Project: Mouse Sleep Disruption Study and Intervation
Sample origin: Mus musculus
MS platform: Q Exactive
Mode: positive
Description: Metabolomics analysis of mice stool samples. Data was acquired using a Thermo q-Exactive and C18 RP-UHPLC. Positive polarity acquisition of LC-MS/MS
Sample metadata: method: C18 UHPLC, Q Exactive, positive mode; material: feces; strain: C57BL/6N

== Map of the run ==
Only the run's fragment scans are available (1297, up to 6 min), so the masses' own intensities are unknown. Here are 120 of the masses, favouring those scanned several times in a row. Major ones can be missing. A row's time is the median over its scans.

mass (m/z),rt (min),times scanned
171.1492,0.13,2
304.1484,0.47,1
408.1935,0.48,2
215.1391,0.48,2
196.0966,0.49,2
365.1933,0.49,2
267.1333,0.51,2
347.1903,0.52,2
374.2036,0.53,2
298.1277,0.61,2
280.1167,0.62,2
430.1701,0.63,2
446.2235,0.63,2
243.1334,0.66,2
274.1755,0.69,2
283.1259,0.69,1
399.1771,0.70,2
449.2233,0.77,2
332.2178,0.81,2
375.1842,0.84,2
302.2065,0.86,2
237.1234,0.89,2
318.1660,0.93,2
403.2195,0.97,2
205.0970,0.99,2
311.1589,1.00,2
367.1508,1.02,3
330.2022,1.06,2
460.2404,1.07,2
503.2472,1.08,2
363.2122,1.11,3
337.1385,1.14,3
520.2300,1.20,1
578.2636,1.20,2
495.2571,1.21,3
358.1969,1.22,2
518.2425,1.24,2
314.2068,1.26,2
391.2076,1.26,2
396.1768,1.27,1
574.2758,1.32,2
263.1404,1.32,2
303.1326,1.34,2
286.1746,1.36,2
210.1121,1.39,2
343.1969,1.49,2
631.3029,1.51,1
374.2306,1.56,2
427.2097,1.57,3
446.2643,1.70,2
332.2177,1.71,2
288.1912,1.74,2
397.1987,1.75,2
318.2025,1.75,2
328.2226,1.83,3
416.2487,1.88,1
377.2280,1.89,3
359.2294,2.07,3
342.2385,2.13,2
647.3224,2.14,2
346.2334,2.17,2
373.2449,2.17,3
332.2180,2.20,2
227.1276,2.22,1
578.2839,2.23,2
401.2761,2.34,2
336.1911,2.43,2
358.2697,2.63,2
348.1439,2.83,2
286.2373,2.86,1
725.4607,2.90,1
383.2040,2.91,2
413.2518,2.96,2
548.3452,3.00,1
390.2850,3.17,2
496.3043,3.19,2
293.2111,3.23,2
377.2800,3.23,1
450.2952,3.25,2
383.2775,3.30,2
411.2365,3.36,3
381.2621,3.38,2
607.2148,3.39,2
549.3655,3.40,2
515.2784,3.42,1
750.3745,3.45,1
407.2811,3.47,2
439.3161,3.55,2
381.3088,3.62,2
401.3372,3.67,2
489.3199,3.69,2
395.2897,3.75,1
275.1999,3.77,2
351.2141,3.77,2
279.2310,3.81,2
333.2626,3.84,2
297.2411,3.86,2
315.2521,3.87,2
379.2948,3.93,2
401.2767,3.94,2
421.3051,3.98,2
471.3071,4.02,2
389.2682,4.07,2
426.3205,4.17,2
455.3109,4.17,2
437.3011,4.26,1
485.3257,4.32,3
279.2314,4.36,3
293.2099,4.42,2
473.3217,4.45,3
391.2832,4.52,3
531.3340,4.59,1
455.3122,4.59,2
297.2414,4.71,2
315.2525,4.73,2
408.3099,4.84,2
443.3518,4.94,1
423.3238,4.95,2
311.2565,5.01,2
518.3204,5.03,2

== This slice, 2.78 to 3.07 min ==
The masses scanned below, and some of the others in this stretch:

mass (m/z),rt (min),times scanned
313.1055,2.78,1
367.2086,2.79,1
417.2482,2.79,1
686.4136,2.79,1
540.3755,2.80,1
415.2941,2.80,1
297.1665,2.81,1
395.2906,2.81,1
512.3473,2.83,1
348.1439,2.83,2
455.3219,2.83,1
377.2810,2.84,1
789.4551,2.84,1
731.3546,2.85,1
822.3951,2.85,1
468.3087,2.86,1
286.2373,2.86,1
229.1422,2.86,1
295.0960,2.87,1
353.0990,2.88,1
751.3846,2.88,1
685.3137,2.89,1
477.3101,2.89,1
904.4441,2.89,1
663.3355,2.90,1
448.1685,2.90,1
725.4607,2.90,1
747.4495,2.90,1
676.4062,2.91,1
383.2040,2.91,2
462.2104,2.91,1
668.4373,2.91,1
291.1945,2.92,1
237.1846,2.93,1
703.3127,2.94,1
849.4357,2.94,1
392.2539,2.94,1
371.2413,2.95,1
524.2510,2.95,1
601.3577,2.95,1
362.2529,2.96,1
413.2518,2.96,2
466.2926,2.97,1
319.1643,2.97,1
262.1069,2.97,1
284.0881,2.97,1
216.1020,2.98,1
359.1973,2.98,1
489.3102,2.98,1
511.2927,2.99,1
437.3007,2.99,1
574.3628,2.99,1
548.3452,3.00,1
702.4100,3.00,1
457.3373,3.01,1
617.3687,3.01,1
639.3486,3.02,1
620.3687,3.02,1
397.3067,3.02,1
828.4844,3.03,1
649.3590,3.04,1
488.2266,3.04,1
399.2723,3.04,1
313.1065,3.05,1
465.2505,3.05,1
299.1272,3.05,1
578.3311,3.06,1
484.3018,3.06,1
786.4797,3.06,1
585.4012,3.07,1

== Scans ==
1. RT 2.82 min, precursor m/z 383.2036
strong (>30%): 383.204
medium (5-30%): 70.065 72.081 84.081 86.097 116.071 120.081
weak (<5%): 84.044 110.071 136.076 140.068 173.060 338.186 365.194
Mass differences fit H2O to 365.194. Fragments with one fitting formula: 116.071 C5H10NO2+, 86.097 C5H12N+, 84.081 C5H10N+, 72.081 C4H10N+, 70.065 C4H8N+. Possible markers: 86.097 (leucine or isoleucine immonium), 84.081 (lysine or pipecolate immonium), 70.065 (proline immonium).

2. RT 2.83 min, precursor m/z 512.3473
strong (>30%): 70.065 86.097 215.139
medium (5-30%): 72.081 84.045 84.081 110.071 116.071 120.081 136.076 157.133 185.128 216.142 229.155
Tentative composition C25H46N5O6+.

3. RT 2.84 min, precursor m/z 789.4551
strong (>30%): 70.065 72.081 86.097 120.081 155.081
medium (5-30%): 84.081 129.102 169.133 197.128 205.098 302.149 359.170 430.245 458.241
Fragments with one fitting formula: 86.097 C5H12N+, 84.081 C5H10N+, 72.081 C4H10N+, 70.065 C4H8N+. Possible markers: 86.097 (leucine or isoleucine immonium), 70.065 (proline immonium).

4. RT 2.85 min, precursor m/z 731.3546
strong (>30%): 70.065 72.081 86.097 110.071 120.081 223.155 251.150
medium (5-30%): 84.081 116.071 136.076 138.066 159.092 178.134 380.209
Tentative composition C34H51N8O8S+.

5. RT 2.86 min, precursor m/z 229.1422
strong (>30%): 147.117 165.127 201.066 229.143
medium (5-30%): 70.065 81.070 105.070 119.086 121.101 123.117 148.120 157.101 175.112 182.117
Mass differences fit 3 H2O to 175.112, CH2O2 + H2O to 165.127. Fragments with one fitting formula: 123.117 C9H15+, 121.101 C9H13+, 81.070 C6H9+, 70.065 C4H8N+.

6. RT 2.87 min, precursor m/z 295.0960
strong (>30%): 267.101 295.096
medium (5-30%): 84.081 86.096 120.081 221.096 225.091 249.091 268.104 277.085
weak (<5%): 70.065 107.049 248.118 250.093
Mass differences fit H2O to 277.085, CO to 267.101, CH2O2 to 249.091, C2H2O3 to 221.096. Fragments with one fitting formula: 86.096 C5H12N+, 84.081 C5H10N+, 70.065 C4H8N+. Tentative formulas, best first: C10H19N2O6S+, score 0.13.

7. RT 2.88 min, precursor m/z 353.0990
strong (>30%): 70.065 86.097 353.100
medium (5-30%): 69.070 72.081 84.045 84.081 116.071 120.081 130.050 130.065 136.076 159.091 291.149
Fragments with one fitting formula: 130.065 C9H8N+, 86.097 C5H12N+, 84.081 C5H10N+, 72.081 C4H10N+, 70.065 C4H8N+. Possible markers: 130.065 (indole methylene), 86.097 (leucine or isoleucine immonium), 84.081 (lysine or pipecolate immonium). Tentative formulas, best first: C15H17N2O8+, score 0.11.

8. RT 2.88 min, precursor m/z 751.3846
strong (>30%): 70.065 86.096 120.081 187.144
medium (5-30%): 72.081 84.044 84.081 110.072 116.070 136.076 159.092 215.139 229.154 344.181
Fragments with one fitting formula: 116.070 C5H10NO2+, 86.096 C5H12N+, 84.044 C4H6NO+, 72.081 C4H10N+, 70.065 C4H8N+. Possible markers: 86.096 (leucine or isoleucine immonium), 84.044 (glutamate or glutamine fragment), 70.065 (proline immonium).

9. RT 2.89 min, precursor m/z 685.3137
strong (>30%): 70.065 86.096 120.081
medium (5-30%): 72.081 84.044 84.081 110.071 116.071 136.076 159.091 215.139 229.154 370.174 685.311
Fragments with one fitting formula: 116.071 C5H10NO2+, 86.096 C5H12N+, 84.081 C5H10N+, 72.081 C4H10N+, 70.065 C4H8N+. Possible markers: 86.096 (leucine or isoleucine immonium), 84.081 (lysine or pipecolate immonium), 70.065 (proline immonium). Tentative formulas, best first: C27H49N4O16+, score 0.12.

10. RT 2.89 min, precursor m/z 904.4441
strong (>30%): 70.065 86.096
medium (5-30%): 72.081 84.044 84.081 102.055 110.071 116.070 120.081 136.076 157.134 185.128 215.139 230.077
Fragments with one fitting formula: 157.134 C8H17N2O+, 86.096 C5H12N+, 84.081 C5H10N+, 72.081 C4H10N+, 70.065 C4H8N+. Possible markers: 86.096 (leucine or isoleucine immonium), 84.081 (lysine or pipecolate immonium), 70.065 (proline immonium).

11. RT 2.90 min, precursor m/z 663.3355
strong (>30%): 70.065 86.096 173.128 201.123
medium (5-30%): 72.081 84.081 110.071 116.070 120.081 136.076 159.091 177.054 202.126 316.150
Fragments with one fitting formula: 159.091 C10H11N2+, 86.096 C5H12N+, 84.081 C5H10N+, 72.081 C4H10N+, 70.065 C4H8N+. Possible markers: 86.096 (leucine or isoleucine immonium), 70.065 (proline immonium).

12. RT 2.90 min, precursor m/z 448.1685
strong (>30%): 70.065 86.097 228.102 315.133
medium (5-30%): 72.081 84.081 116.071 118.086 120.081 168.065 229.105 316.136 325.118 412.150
Mass differences fit 2 H2O to 412.150. Fragments with one fitting formula: 118.086 C5H12NO2+, 86.097 C5H12N+, 84.081 C5H10N+, 72.081 C4H10N+, 70.065 C4H8N+. Possible markers: 86.097 (leucine or isoleucine immonium), 70.065 (proline immonium).

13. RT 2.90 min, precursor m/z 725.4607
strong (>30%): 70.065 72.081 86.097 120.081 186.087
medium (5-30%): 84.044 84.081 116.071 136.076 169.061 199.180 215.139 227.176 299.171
Fragments with one fitting formula: 136.076 C8H10NO+, 116.071 C5H10NO2+, 86.097 C5H12N+, 72.081 C4H10N+, 70.065 C4H8N+. Possible markers: 136.076 (tyrosine immonium), 86.097 (leucine or isoleucine immonium), 70.065 (proline immonium).

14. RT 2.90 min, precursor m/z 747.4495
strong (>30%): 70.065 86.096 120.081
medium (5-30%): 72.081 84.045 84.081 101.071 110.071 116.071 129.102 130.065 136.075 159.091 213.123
Tentative composition C34H63N6O12+. This ion alone may not settle the call.

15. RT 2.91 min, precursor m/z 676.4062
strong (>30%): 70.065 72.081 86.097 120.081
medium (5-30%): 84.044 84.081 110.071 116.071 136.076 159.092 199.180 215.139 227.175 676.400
Fragments with one fitting formula: 116.071 C5H10NO2+, 86.097 C5H12N+, 84.081 C5H10N+, 72.081 C4H10N+, 70.065 C4H8N+. Possible markers: 86.097 (leucine or isoleucine immonium), 84.081 (lysine or pipecolate immonium), 70.065 (proline immonium).

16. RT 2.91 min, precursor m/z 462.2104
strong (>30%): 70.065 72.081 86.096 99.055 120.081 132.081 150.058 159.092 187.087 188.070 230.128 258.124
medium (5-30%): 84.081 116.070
[M+H]+ of C25H27N5O4; probably CC(N)C(=O)NC(Cc1c[nH]c2ccccc12)C(=O)NC(Cc1c[nH]c2ccccc12)C(=O)O or a near isomer.

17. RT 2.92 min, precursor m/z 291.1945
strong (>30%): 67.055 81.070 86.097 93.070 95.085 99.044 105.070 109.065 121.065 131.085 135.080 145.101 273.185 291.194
Mass differences fit H2O to 273.185. Fragments with one fitting formula: 95.085 C7H11+, 93.070 C7H9+, 86.097 C5H12N+, 81.070 C6H9+, 67.055 C5H7+. Possible markers: 86.097 (leucine or isoleucine immonium).

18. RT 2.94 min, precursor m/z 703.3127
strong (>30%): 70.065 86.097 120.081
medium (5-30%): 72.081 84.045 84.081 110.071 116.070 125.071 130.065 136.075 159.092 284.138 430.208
Fragments with one fitting formula: 159.092 C10H11N2+, 86.097 C5H12N+, 84.081 C5H10N+, 72.081 C4H10N+, 70.065 C4H8N+. Possible markers: 159.092 (tryptophan immonium), 86.097 (leucine or isoleucine immonium), 84.081 (lysine or pipecolate immonium). Tentative formulas, best first: C38H44FN4O8+, score 0.84. The first would be C38H43FN4O8 as [M+H]+.

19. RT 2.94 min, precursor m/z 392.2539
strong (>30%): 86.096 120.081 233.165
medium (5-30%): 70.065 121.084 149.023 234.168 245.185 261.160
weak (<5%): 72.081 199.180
C21H34N3O4+; most likely C21H33N3O4 as [M+H]+. No structure assigned.
Possible structures for C21H33N3O4 [M+H]+ (probability): 0.09 Ile-Phe-Ile, CCC(C)C(N)C(=O)NC(Cc1ccccc1)C(=O)NC(C(=O)O)C(C)CC; 0.07 Leu-Phe-Ile, CCC(C)C(NC(=O)C(Cc1ccccc1)NC(=O)C(N)CC(C)C)C(=O)O; 0.05 Leu-Phe-Leu, CC(C)CC(N)C(=O)NC(Cc1ccccc1)C(=O)NC(CC(C)C)C(=O)O; 0.03 Ile-Phe-Leu, CCC(C)C(N)C(=O)NC(Cc1ccccc1)C(=O)NC(CC(C)C)C(=O)O; 0.76 none of these

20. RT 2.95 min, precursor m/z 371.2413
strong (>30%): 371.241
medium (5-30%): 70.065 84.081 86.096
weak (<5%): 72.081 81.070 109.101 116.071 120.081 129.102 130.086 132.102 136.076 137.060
Fragments with one fitting formula: 116.071 C5H10NO2+, 86.096 C5H12N+, 84.081 C5H10N+, 72.081 C4H10N+, 70.065 C4H8N+. Possible markers: 86.096 (leucine or isoleucine immonium), 84.081 (lysine or pipecolate immonium), 70.065 (proline immonium).

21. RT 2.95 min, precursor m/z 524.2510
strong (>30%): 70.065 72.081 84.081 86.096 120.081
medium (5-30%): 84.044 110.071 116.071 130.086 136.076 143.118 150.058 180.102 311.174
C24H38N5O6S+; most likely C24H37N5O6S as [M+H]+. No structure assigned.

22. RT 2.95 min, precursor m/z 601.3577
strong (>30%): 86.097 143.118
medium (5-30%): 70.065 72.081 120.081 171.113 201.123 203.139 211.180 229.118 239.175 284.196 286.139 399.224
C27H49N6O9+; most likely C27H48N6O9 as [M+H]+. No structure assigned. Class: Carboxylic acids and derivatives.

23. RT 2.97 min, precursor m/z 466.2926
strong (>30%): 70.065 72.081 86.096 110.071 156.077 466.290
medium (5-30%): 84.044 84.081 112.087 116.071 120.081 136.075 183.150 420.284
Tentative composition C24H40N3O6+.

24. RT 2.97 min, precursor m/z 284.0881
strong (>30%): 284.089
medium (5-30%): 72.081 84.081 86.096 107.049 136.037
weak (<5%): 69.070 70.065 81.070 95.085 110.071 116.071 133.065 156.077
Tentative composition C14H15NNaO4+.
Possible structures for C14H15NO4 [M+Na]+ (probability): 0.12 O=C(CCc1ccc(O)cc1)N1CCC2OC2C1=O (in silico); 0.88 none of these

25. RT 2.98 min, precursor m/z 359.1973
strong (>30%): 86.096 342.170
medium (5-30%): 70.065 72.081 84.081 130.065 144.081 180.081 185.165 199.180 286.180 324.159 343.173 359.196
Mass differences fit NH3 to 342.170. C20H27N2O4+; most likely C20H26N2O4 as [M+H]+. No structure assigned.
Possible structures for C20H26N2O4 [M+H]+ (probability): 0.17 O=C(O)CCCCCCCC1NC(C(=O)O)Cc2c1[nH]c1ccccc21 (in silico); 0.83 none of these

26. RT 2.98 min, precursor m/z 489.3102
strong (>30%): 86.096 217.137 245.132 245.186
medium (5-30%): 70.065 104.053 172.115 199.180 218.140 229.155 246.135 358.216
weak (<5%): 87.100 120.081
Fragments with one fitting formula: 86.096 C5H12N+, 70.065 C4H8N+. Possible markers: 86.096 (leucine or isoleucine immonium).

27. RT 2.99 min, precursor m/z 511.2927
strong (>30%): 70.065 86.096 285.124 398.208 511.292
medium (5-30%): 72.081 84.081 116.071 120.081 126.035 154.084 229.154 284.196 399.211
Fragments with one fitting formula: 116.071 C5H10NO2+, 86.096 C5H12N+, 84.081 C5H10N+, 72.081 C4H10N+, 70.065 C4H8N+. Possible markers: 86.096 (leucine or isoleucine immonium), 84.081 (lysine or pipecolate immonium), 70.065 (proline immonium).

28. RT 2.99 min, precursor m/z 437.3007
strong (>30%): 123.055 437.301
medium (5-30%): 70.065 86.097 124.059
Fragments with one fitting formula: 86.097 C5H12N+, 70.065 C4H8N+. Tentative formulas, best first: C24H41N2O5+, score 0.63.

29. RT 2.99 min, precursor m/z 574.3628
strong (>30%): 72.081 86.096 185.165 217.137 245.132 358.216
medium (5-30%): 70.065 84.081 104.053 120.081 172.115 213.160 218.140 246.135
C27H52N5O6S+; most likely C27H51N5O6S as [M+H]+. No structure assigned.

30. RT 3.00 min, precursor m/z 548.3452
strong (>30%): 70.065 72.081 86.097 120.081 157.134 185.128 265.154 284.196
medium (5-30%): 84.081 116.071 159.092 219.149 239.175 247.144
Fragments with one fitting formula: 159.092 C10H11N2+, 157.134 C8H17N2O+, 86.097 C5H12N+, 72.081 C4H10N+, 70.065 C4H8N+. Possible markers: 86.097 (leucine or isoleucine immonium), 70.065 (proline immonium).

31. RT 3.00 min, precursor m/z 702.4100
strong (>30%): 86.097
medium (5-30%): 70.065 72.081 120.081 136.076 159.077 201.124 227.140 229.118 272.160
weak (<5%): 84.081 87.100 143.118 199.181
Fragments with one fitting formula: 136.076 C8H10NO+, 86.097 C5H12N+, 72.081 C4H10N+, 70.065 C4H8N+. Possible markers: 86.097 (leucine or isoleucine immonium), 70.065 (proline immonium).

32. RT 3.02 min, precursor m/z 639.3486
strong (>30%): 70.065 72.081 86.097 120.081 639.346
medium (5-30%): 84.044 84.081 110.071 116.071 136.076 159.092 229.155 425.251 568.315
C31H48N6NaO7+; most likely C31H48N6O7 as [M+Na]+. No structure assigned. Class: Polypeptides. This ion alone may not settle the call.

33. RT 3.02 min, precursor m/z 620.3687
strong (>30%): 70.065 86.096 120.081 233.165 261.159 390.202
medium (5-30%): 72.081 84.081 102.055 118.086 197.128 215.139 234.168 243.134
C31H50N5O8+; most likely C31H49N5O8 as [M+H]+. No structure assigned.
Possible structures for C31H49N5O8 [M+H]+ (probability): 0.11 CCC(C)C(NC(=O)C(N)Cc1ccccc1)C(=O)NC(CCC(=O)O)C(=O)NC(C(=O)NC(C(=O)O)C(C)C)C(C)CC (in silico); 0.03 CC(C)CC(NC(=O)C(N)Cc1ccccc1)C(=O)NC(CCC(=O)O)C(=O)NC(CC(C)C)C(=O)NC(C(=O)O)C(C)C (in silico); 0.03 CCC(C)C(NC(=O)C(CCC(=O)O)NC(=O)C(CC(C)C)NC(=O)C(N)Cc1ccccc1)C(=O)NC(C(=O)O)C(C)C (in silico); 0.83 none of these

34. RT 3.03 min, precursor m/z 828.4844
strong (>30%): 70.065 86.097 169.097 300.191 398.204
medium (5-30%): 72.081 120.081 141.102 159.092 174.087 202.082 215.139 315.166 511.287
Tentative composition C42H66N7O10+. This ion alone may not settle the call.

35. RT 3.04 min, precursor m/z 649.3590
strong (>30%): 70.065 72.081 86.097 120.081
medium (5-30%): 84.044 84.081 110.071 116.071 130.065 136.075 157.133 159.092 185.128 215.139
Tentative composition C31H49N6O9+. This scan alone may not settle the call.

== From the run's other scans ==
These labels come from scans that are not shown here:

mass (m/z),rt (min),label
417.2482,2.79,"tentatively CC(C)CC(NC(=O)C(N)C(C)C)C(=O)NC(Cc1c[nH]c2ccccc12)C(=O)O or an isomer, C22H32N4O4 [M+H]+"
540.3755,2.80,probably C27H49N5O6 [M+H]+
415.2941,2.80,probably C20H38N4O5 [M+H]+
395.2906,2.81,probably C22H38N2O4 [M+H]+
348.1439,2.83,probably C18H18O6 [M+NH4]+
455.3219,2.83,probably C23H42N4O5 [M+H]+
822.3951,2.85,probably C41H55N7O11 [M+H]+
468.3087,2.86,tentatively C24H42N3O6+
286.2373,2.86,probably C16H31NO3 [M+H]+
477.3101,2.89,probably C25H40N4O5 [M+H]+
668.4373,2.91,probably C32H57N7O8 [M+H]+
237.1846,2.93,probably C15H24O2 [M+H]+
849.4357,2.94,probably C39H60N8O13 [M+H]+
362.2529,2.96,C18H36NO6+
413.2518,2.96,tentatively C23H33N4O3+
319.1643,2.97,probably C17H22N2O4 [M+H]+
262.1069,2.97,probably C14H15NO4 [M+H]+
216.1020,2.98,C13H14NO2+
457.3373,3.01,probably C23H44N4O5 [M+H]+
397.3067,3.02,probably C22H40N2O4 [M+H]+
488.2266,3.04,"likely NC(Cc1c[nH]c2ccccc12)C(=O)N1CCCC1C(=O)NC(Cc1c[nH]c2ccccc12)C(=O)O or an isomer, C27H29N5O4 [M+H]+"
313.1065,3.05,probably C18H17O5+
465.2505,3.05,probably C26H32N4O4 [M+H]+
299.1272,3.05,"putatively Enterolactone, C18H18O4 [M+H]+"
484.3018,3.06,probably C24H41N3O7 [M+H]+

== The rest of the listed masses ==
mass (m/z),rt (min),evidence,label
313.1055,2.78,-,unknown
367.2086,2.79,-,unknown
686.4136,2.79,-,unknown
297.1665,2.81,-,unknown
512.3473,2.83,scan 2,tentatively C25H46N5O6+
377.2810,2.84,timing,probably [M+H-H2O]+ of the molecule that gives 395.2906 (C22H38N2O4)
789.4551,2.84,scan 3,unknown
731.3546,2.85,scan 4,tentatively C34H51N8O8S+
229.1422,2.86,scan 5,unknown
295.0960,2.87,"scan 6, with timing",probably [M+H-2H2O]+ of the molecule that gives 348.1439 (C18H18O6)
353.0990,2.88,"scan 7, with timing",probably [M+Na]+ of the molecule that gives 348.1439 (C18H18O6)
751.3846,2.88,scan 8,unknown
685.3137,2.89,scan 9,unknown
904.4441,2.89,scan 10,unknown
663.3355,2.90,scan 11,unknown
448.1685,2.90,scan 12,unknown
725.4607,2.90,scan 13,unknown
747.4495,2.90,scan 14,tentatively C34H63N6O12+
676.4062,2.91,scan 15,unknown
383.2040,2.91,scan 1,unknown
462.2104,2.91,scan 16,"likely CC(N)C(=O)NC(Cc1c[nH]c2ccccc12)C(=O)NC(Cc1c[nH]c2ccccc12)C(=O)O or an isomer, C25H27N5O4 [M+H]+"
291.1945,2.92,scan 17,unknown
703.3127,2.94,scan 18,unknown
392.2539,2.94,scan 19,probably C21H33N3O4 [M+H]+
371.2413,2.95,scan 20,unknown
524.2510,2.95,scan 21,probably C24H37N5O6S [M+H]+
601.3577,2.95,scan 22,probably C27H48N6O9 [M+H]+
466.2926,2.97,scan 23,tentatively C24H40N3O6+
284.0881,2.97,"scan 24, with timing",probably [M+Na]+ of the molecule that gives 262.1069 (C14H15NO4)
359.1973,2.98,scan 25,probably C20H26N2O4 [M+H]+
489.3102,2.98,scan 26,unknown
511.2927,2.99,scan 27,unknown
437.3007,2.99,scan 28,unknown
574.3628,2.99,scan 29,probably C27H51N5O6S [M+H]+
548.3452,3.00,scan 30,unknown
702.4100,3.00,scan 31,unknown
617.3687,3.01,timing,probably [M+H]+ of the molecule that gives 639.3486 (C31H48N6O7)
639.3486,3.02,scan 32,probably C31H48N6O7 [M+Na]+
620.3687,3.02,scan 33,probably C31H49N5O8 [M+H]+
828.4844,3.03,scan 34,tentatively C42H66N7O10+
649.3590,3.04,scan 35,tentatively C31H49N6O9+
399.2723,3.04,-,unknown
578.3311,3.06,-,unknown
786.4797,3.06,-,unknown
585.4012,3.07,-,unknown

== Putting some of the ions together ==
- At 2.81 min, 2 masses probably come from one molecule, C22H38N2O4: 395.2906 [M+H]+ and 377.2810 [M+H-H2O]+.
- At 2.83 min, 3 masses probably come from one molecule, C18H18O6: 348.1439 [M+NH4]+, 353.0990 [M+Na]+ and 295.0960 [M+H-2H2O]+.
- At 2.97 min, 2 masses probably come from one molecule, C14H15NO4: 262.1069 [M+H]+ and 284.0881 [M+Na]+.
- At 3.02 min, 2 masses probably come from one molecule, C31H48N6O7: 639.3486 [M+Na]+ and 617.3687 [M+H]+.